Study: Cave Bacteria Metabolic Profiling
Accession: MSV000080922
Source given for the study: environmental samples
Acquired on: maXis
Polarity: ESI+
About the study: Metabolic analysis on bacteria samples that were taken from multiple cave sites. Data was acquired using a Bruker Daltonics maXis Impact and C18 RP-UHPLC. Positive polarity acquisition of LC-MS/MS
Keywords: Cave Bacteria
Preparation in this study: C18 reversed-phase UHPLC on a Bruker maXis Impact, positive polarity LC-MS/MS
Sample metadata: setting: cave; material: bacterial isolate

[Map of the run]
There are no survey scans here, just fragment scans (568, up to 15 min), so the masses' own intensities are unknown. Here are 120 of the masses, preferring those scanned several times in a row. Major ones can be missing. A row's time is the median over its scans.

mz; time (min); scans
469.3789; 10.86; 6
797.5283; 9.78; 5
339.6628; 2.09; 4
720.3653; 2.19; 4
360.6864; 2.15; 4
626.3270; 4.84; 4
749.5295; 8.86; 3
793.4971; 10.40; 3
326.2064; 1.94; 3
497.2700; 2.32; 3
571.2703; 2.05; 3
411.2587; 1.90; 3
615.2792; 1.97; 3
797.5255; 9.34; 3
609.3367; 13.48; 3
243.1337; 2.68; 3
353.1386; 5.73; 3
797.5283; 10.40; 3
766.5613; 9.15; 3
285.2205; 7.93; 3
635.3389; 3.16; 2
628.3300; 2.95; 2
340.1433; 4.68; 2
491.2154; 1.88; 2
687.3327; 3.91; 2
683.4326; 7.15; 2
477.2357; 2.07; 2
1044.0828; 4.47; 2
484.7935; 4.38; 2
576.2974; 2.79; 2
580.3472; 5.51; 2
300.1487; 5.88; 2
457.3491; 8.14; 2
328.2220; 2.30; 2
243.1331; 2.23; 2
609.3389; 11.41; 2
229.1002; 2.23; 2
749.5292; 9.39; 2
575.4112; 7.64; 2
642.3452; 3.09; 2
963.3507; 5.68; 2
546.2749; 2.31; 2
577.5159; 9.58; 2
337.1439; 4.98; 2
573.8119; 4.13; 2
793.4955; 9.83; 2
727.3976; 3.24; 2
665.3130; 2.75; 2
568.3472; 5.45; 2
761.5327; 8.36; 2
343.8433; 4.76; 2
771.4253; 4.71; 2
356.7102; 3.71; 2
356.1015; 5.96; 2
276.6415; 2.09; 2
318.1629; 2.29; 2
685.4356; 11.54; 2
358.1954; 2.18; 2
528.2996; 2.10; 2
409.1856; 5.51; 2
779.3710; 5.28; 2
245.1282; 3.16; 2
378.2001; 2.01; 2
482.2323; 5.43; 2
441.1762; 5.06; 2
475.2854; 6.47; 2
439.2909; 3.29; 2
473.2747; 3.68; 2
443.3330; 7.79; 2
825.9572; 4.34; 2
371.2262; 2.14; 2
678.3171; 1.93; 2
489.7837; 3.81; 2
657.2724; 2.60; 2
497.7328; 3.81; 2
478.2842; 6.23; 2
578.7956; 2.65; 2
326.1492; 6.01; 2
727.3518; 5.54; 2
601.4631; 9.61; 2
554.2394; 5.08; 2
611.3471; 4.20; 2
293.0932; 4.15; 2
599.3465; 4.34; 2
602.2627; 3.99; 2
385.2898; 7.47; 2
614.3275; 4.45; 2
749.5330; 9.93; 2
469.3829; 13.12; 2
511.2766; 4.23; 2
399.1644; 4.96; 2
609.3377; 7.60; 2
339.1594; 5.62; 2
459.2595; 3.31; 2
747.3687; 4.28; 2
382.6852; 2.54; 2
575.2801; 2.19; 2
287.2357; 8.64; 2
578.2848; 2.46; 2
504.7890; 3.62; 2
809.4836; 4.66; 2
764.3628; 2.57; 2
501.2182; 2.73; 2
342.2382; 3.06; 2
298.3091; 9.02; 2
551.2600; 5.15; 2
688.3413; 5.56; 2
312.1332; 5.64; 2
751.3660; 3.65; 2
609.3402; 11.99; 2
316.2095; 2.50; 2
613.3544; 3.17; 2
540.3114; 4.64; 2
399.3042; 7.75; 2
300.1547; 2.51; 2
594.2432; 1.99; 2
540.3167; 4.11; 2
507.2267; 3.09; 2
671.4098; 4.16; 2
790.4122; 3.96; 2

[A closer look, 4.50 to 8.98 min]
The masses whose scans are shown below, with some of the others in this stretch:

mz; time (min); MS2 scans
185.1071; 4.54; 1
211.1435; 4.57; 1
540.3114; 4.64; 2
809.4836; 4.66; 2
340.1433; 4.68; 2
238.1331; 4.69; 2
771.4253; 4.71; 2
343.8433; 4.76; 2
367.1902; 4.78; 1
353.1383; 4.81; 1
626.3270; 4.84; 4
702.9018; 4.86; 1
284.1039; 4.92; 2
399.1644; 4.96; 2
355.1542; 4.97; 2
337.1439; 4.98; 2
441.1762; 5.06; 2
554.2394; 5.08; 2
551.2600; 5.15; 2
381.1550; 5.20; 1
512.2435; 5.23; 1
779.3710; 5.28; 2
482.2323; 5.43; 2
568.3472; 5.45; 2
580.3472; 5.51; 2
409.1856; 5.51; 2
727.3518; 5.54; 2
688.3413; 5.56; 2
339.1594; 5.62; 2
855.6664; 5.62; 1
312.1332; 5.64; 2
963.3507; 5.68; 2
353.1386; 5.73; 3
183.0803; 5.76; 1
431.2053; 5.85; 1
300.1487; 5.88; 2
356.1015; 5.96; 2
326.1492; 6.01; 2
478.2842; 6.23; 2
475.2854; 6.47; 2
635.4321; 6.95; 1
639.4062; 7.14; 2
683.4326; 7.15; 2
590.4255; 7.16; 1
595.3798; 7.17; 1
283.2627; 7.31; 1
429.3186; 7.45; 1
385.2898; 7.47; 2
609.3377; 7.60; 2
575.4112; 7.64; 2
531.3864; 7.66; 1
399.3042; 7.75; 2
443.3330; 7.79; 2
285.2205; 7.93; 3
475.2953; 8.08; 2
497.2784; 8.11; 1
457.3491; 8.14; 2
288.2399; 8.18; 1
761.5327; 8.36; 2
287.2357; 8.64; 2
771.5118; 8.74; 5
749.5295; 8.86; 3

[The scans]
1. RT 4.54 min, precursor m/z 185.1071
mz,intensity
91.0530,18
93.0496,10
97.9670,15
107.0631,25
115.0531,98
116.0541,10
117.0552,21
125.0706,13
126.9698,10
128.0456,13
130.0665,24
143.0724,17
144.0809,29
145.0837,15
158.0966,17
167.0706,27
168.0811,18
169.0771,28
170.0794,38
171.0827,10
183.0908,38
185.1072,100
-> Likely formula C12H12N2 ([M+H]+, ion C12H13N2+).
Fragment ions:
185.1072 = C12H13N2+ (precursor)
169.0771 = C11H9N2+ loss of CH4
168.0811 = C12H10N+ loss of NH3
158.0966 = C11H12N+ loss of HCN
144.0809 = C10H10N+ loss of C2H3N
130.0665 = C9H8N+ loss of C3H5N
115.0531 = C9H7+ loss of C3H6N2
91.0530 = C7H7+ loss of C5H6N2
Ranked candidates for C12H12N2 [M+H]+:
Harmalan, CC1=NCCc2c1[nH]c1ccccc21, p=0.34
6-methyl-8,9-dihydro-3H-pyrrolo[3,2-f]isoquinoline, CC1=NCCc2c1ccc1[nH]ccc21, p=0.06
CC1=NCCc2c[nH]c3cccc1c23, p=0.06
other, p=0.54

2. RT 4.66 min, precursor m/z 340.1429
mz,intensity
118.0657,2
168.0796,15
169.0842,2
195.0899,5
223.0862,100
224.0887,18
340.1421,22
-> Tentative composition C22H18N3O+.
Fragment ions:
340.1421 = C22H18N3O+ (precursor)
223.0862 = C14H11N2O+ loss of C8H7N
195.0899 = C13H11N2+ loss of C9H7NO
168.0796 = C12H10N+ loss of C10H8N2O
Ranked candidates for C22H17N3O [M+H]+:
Lysiformine, Oc1cnc(Cc2c[nH]c3ccccc23)cc1-c1c[nH]c2ccccc12, p=0.46
other, p=0.54

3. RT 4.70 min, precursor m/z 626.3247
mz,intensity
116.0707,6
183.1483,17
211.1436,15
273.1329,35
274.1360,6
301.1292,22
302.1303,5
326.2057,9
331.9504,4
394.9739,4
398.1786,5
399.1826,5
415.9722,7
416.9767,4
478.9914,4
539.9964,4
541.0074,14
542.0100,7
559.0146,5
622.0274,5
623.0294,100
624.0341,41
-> Likely formula C31H43N7O7 ([M+H]+, ion C31H44N7O7+). Some main peaks are unassigned, so the spectrum may be mixed.

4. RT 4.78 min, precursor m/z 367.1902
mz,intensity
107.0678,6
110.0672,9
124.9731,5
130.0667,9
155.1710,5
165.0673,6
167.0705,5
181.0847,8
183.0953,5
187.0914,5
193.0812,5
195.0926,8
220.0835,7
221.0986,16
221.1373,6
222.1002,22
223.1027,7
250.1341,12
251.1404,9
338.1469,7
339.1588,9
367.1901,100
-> Losses from the precursor: C2H4 to 339.1588. Formula: undetermined. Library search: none.

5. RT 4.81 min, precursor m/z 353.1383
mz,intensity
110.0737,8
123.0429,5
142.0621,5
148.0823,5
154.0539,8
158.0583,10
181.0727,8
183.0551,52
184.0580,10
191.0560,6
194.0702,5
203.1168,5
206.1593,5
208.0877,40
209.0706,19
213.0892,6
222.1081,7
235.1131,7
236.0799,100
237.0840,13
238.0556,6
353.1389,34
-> Likely formula C22H16N4O ([M+H]+, ion C22H17N4O+).
Fragment ions:
353.1389 = C22H17N4O+ (precursor)
236.0799 = C14H10N3O+ loss of C8H7N
209.0706 = C13H9N2O+ loss of C9H8N2
208.0877 = C13H10N3+ loss of C9H7NO
194.0702 = C12H8N3+ loss of C10H9NO
183.0551 = C11H7N2O+ loss of C11H10N2

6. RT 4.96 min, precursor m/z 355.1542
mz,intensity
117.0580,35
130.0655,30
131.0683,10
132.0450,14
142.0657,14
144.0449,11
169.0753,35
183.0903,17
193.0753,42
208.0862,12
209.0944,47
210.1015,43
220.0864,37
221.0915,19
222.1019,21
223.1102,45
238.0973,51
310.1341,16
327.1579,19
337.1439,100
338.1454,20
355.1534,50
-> Likely formula C22H18N4O ([M+H]+, ion C22H19N4O+). Likely class: Indoles and derivatives.
Fragment ions:
355.1534 = C22H19N4O+ (precursor)
337.1439 = C22H17N4+ loss of H2O
327.1579 = C21H19N4+ loss of CO
310.1341 = C21H16N3+ loss of CH3NO
238.0973 = C14H12N3O+ loss of C8H7N
222.1019 = C14H12N3+ loss of C8H7NO
220.0864 = C14H10N3+ loss of C8H9NO
210.1015 = C13H12N3+ loss of C9H7NO
208.0862 = C13H10N3+ loss of C9H9NO
193.0753 = C13H9N2+ loss of C9H10N2O
183.0903 = C12H11N2+ loss of C10H8N2O
169.0753 = C11H9N2+ loss of C11H10N2O
144.0449 = C9H6NO+
142.0657 = C10H8N+
132.0450 = C8H6NO+
130.0655 = C9H8N+

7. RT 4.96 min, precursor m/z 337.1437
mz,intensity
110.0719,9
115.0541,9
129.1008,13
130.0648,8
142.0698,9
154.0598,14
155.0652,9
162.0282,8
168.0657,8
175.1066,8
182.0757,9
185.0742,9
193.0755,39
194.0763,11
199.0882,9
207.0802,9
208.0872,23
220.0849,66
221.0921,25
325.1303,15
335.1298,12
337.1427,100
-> Comes out with scan 6, and together they fit one molecule, C22H18N4O, as [M+H]+ there and [M+H-H2O]+ here. That would make the ion C22H17N4+.

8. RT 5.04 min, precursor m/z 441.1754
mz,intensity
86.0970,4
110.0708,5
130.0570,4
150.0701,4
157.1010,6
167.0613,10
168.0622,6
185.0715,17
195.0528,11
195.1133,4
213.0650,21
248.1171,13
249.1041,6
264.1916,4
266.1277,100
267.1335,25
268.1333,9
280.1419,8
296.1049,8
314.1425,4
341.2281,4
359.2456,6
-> Likely formula C22H24N4O6 ([M+H]+, ion C22H25N4O6+). Likely class: Carboxylic acids and derivatives.
Fragment ions:
266.1277 = C16H16N3O+ loss of C6H9NO5
249.1041 = C16H13N2O+ loss of C6H12N2O5
248.1171 = C16H14N3+ loss of C6H11NO6
213.0650 = C12H9N2O2+
195.1133 = C10H15N2O2+
185.0715 = C11H9N2O+
168.0622 = C3H10N3O5+
167.0613 = C11H7N2+
157.1010 = C12H13+
110.0708 = C5H8N3+
86.0970 = C5H12N+
Ranked candidates for C22H24N4O6 [M+H]+:
CC(C)C(NC(=O)c1cc2c(cn1)[nH]c1ccccc12)C(=O)NC(CCC(=O)O)C(=O)O (in silico), p=0.22
other, p=0.78

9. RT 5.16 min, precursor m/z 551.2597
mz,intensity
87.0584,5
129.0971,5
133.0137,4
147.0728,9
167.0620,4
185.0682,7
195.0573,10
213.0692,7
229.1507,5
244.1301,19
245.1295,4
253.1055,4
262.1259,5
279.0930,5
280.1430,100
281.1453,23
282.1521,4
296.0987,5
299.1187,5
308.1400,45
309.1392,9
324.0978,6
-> Likely formula C28H34N6O6 ([M+H]+, ion C28H35N6O6+). Likely class: Carboxylic acids and derivatives.
Fragment ions:
309.1392 = C22H17N2+
299.1187 = C20H15N2O+
296.0987 = C11H14N5O5+
282.1521 = C18H20NO2+
279.0930 = C20H11N2+
244.1301 = C10H18N3O4+
213.0692 = C17H9+
195.0573 = C12H7N2O+
185.0682 = C6H9N4O3+

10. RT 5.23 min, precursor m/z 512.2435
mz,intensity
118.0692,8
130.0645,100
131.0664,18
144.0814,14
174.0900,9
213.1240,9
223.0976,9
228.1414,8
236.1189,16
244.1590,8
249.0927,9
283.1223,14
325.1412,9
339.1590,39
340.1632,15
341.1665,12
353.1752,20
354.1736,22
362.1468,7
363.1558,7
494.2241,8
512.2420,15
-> Formula: undetermined. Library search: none.

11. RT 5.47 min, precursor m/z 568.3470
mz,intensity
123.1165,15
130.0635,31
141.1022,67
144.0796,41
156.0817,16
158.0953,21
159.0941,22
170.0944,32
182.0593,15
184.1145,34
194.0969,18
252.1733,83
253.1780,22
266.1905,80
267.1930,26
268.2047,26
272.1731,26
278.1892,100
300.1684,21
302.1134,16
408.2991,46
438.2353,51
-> Formula: undetermined. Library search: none.

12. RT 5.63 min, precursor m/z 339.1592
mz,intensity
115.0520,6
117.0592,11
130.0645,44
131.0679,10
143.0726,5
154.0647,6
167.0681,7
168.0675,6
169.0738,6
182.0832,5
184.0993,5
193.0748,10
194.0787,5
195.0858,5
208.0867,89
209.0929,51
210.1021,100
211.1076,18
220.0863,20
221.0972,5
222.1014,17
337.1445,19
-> Likely formula C22H18N4 ([M+H]+, ion C22H19N4+). Likely class: Indoles and derivatives.
Fragment ions:
222.1014 = C14H12N3+ loss of C8H7N
220.0863 = C14H10N3+ loss of C8H9N
210.1021 = C13H12N3+ loss of C9H7N
208.0867 = C13H10N3+ loss of C9H9N
193.0748 = C13H9N2+ loss of C9H10N2
154.0647 = C11H8N+ loss of C11H11N3
130.0645 = C9H8N+
Ranked candidates for C22H18N4 [M+H]+:
2,5-bis(3-indolylmethyl)pyrazine, c1ccc2c(Cc3cnc(Cc4c[nH]c5ccccc45)cn3)c[nH]c2c1, p=0.16
other, p=0.84

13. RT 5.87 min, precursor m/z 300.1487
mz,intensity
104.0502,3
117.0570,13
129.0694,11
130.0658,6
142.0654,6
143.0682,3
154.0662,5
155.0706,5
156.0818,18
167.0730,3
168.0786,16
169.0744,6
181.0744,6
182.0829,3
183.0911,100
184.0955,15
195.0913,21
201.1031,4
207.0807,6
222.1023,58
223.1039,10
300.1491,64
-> Likely formula C20H17N3 ([M+H]+, ion C20H18N3+). Likely class: Indoles and derivatives.
Fragment ions:
300.1491 = C20H18N3+ (precursor)
222.1023 = C14H12N3+ loss of C6H6
195.0913 = C13H11N2+ loss of C7H7N
183.0911 = C12H11N2+ loss of C8H7N
181.0744 = C12H9N2+ loss of C8H9N
169.0744 = C11H9N2+ loss of C9H9N
156.0818 = C11H10N+ loss of C9H8N2
154.0662 = C11H8N+ loss of C9H10N2
142.0654 = C10H8N+ loss of C10H10N2
130.0658 = C9H8N+ loss of C11H10N2
129.0694 = C10H9+ loss of C10H9N3
Ranked candidates for C20H17N3 [M+H]+:
c1ccc(Cc2cnc(Cc3c[nH]c4ccccc34)cn2)cc1 (in silico), p=0.22
other, p=0.78

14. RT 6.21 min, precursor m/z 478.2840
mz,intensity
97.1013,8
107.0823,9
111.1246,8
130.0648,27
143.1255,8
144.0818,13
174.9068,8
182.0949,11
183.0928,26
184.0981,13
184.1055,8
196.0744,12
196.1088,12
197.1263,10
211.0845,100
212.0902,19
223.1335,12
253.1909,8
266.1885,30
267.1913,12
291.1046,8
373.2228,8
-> Small ions: 97.1013 C7H13+. Formula: undetermined. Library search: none.

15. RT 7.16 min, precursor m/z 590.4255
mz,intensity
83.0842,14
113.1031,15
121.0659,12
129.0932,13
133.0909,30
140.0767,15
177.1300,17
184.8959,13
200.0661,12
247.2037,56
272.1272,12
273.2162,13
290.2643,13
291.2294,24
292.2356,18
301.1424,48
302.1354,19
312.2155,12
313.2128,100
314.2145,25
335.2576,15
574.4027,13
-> Tentative composition C31H60NO9+.
Fragment ions:
313.2128 = C21H29O2+
312.2155 = C17H30NO4+
301.1424 = C18H21O4+
291.2294 = C19H31O2+
272.1272 = C16H18NO3+
247.2037 = C17H27O+
121.0659 = C8H9O+
83.0842 = C6H11+
Ranked candidates for C31H56O9 [M+NH4]+:
CCCCCCCCCc1ccc(OCCOCCOCCOCCOCCOCCOCCOCCO)cc1, p=0.44
other, p=0.56

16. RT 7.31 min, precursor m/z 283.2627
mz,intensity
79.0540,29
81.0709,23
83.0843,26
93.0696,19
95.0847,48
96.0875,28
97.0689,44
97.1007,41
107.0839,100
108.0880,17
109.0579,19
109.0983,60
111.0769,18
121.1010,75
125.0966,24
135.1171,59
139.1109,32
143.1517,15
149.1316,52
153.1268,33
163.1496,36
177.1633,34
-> Ion formula C18H35O2+; adduct and structure open.
Fragment ions:
153.1268 = C10H17O+ loss of C8H18O
149.1316 = C11H17+
139.1109 = C9H15O+ loss of C9H20O
135.1171 = C10H15+
125.0966 = C8H13O+ loss of C10H22O
121.1010 = C9H13+
107.0839 = C8H11+
97.1007 = C7H13+ loss of C11H22O2
95.0847 = C7H11+ loss of C11H24O2
93.0696 = C7H9+
83.0843 = C6H11+
81.0709 = C6H9+
79.0540 = C6H7+

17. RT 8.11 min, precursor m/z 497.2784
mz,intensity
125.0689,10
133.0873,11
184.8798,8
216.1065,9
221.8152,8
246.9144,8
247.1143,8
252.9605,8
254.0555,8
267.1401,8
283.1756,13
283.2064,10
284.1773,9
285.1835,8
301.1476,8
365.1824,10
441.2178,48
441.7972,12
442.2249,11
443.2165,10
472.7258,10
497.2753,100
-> Ion formula C28H43NaO4P+; adduct and structure open. Another ion of the same compound would help confirm this.

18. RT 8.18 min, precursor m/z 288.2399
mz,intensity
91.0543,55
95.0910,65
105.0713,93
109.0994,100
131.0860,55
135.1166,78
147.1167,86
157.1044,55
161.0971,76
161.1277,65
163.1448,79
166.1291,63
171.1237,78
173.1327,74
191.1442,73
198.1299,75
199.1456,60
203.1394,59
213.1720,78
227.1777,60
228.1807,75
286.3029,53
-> Ion formula C20H31O+; adduct and structure open. What was isolated is the M+1 isotope of that ion.

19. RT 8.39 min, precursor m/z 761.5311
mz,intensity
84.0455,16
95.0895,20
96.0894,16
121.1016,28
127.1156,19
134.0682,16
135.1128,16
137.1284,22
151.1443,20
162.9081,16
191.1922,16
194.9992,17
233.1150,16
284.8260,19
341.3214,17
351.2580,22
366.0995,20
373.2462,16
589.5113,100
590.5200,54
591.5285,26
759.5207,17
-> Likely formula C41H77O10P ([M+H]+, ion C41H78O10P+).

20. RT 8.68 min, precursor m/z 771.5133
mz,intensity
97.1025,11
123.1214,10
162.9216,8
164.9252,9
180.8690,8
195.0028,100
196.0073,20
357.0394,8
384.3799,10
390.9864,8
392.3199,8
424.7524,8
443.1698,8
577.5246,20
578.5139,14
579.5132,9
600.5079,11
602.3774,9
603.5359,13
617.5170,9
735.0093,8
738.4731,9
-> Likely formula C40H77O10P ([M+Na]+, ion C40H77NaO10P+). Likely class: Glycerophospholipids.
Fragment ions:
577.5246 = C37H69O4+ loss of C3H8NaO6P
195.0028 = C3H9NaO6P+
97.1025 = C7H13+

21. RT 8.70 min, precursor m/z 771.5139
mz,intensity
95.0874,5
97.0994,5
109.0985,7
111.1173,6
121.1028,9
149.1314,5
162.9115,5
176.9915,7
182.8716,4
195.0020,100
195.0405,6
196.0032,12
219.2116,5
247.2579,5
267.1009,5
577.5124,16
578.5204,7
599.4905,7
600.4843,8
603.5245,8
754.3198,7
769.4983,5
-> Tentative composition C40H77NaO10P+.
Fragment ions:
219.2116 = C16H27+
195.0020 = C3H9NaO6P+
176.9915 = C3H7NaO5P+
121.1028 = C9H13+
111.1173 = C8H15+
97.0994 = C7H13+
95.0874 = C7H11+

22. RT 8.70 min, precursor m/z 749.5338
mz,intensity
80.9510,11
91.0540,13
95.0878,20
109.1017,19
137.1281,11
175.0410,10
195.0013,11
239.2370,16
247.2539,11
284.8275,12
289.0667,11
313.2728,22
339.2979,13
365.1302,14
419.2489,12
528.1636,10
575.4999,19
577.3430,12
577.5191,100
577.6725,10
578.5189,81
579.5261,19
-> Likely formula C40H77O10P ([M+H]+, ion C40H78O10P+). Likely class: Glycerophospholipids.
Fragment ions:
577.5191 = C37H69O4+ loss of C3H9O6P
313.2728 = C19H37O3+
239.2370 = C16H31O+
175.0410 = C10H7O3+
109.1017 = C8H13+
91.0540 = C7H7+

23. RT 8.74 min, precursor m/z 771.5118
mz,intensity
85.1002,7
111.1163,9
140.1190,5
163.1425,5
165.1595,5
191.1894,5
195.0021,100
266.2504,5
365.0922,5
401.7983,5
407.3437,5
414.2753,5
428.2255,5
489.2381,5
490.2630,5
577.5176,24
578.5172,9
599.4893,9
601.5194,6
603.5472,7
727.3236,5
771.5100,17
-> Tentative composition C40H77NaO10P+.
Fragment ions:
771.5100 = C40H77NaO10P+ (precursor)
603.5472 = C36H76O4P+ loss of C4HNaO6
195.0021 = C3H9NaO6P+
111.1163 = C8H15+
85.1002 = C6H13+

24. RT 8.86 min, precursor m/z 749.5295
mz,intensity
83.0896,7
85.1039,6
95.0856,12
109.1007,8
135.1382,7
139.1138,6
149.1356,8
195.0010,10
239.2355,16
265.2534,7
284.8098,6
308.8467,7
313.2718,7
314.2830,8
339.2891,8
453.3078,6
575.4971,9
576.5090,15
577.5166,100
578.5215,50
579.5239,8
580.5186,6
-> Likely formula C40H77O10P ([M+H]+, ion C40H78O10P+). Likely class: Glycerophospholipids.
Fragment ions:
339.2891 = C21H39O3+
313.2718 = C19H37O3+
265.2534 = C18H33O+
239.2355 = C16H31O+
139.1138 = C9H15O+
109.1007 = C8H13+
95.0856 = C7H11+

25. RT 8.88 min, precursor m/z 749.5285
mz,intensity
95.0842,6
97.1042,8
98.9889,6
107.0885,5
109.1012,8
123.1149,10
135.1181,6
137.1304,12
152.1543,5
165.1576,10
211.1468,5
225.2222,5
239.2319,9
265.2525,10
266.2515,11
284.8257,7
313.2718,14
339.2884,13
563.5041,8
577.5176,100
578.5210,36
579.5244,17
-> Likely formula C40H77O10P ([M+H]+, ion C40H78O10P+). Likely class: Glycerophospholipids.
Fragment ions:
563.5041 = C36H67O4+ loss of C4H11O6P
339.2884 = C21H39O3+
313.2718 = C19H37O3+
265.2525 = C18H33O+
225.2222 = C15H29O+
135.1181 = C10H15+
109.1012 = C8H13+
95.0842 = C7H11+

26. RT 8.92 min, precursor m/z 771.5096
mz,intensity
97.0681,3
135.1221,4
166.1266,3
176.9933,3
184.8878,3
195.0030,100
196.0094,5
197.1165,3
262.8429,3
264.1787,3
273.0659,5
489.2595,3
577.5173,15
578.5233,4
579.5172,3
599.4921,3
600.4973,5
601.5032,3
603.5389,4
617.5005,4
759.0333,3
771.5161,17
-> Likely formula C40H77O10P ([M+Na]+, ion C40H77NaO10P+). Likely class: Glycerophospholipids.
Fragment ions:
771.5161 = C40H77NaO10P+ (precursor)
195.0030 = C3H9NaO6P+

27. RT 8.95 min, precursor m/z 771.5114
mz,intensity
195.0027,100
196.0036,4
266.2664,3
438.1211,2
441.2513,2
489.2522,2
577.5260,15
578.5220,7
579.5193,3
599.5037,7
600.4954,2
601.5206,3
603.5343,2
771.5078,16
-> Likely formula C40H77O10P ([M+Na]+, ion C40H77NaO10P+). Likely class: Glycerophospholipids.
Fragment ions:
771.5078 = C40H77NaO10P+ (precursor)
195.0027 = C3H9NaO6P+

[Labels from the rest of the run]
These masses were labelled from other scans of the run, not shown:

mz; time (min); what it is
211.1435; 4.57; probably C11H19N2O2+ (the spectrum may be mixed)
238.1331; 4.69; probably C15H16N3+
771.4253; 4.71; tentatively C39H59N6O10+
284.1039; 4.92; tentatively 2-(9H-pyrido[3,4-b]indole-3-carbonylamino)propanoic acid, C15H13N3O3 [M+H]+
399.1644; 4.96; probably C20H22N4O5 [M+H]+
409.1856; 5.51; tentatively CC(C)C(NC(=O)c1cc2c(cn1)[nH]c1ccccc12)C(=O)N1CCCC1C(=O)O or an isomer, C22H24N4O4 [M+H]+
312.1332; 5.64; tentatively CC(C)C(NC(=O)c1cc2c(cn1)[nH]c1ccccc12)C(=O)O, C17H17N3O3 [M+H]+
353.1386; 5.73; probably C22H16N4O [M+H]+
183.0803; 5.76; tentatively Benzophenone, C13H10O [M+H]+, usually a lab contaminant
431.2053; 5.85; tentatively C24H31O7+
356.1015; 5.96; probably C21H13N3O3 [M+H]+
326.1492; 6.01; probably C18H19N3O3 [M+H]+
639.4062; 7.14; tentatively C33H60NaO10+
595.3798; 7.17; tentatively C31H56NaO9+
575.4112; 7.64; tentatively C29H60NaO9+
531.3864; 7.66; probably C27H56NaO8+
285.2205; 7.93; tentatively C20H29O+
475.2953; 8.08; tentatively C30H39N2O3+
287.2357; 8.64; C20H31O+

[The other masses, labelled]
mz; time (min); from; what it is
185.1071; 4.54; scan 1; probably C12H12N2 [M+H]+
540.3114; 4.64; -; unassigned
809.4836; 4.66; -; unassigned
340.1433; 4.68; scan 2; tentatively C22H18N3O+
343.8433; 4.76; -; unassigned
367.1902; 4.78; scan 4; unassigned
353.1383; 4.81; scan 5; probably C22H16N4O [M+H]+
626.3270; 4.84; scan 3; probably C31H43N7O7 [M+H]+ (the spectrum may be mixed)
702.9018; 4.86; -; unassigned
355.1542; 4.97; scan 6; probably C22H18N4O [M+H]+
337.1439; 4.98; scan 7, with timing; probably [M+H-H2O]+ of the molecule that gives 355.1542 (C22H18N4O)
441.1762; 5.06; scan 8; probably C22H24N4O6 [M+H]+
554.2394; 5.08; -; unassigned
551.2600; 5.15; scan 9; probably C28H34N6O6 [M+H]+
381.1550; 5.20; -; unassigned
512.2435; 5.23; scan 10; unassigned
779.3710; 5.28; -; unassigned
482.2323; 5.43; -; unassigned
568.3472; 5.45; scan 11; unassigned
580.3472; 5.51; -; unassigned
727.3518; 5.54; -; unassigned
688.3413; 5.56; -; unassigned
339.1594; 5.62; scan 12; probably C22H18N4 [M+H]+
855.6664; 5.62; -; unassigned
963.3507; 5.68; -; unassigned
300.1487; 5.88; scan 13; probably C20H17N3 [M+H]+
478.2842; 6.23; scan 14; unassigned
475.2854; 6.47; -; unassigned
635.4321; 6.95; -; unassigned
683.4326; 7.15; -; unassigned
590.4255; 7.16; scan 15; tentatively C31H60NO9+
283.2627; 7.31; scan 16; C18H35O2+
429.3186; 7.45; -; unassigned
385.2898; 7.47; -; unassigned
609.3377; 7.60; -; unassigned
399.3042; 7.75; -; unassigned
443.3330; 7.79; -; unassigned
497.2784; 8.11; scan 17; probably C28H43NaO4P+
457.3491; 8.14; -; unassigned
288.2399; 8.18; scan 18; perhaps an isotope peak of C20H31O+
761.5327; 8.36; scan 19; probably C41H77O10P [M+H]+
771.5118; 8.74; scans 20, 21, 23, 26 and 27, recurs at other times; probably C40H77O10P [M+Na]+ (perhaps background, or a peak's tail)
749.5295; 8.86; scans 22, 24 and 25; probably C40H77O10P [M+H]+

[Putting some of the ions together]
- At 4.97 min, 2 masses probably come from one molecule, C22H18N4O: 355.1542 [M+H]+ and 337.1439 [M+H-H2O]+.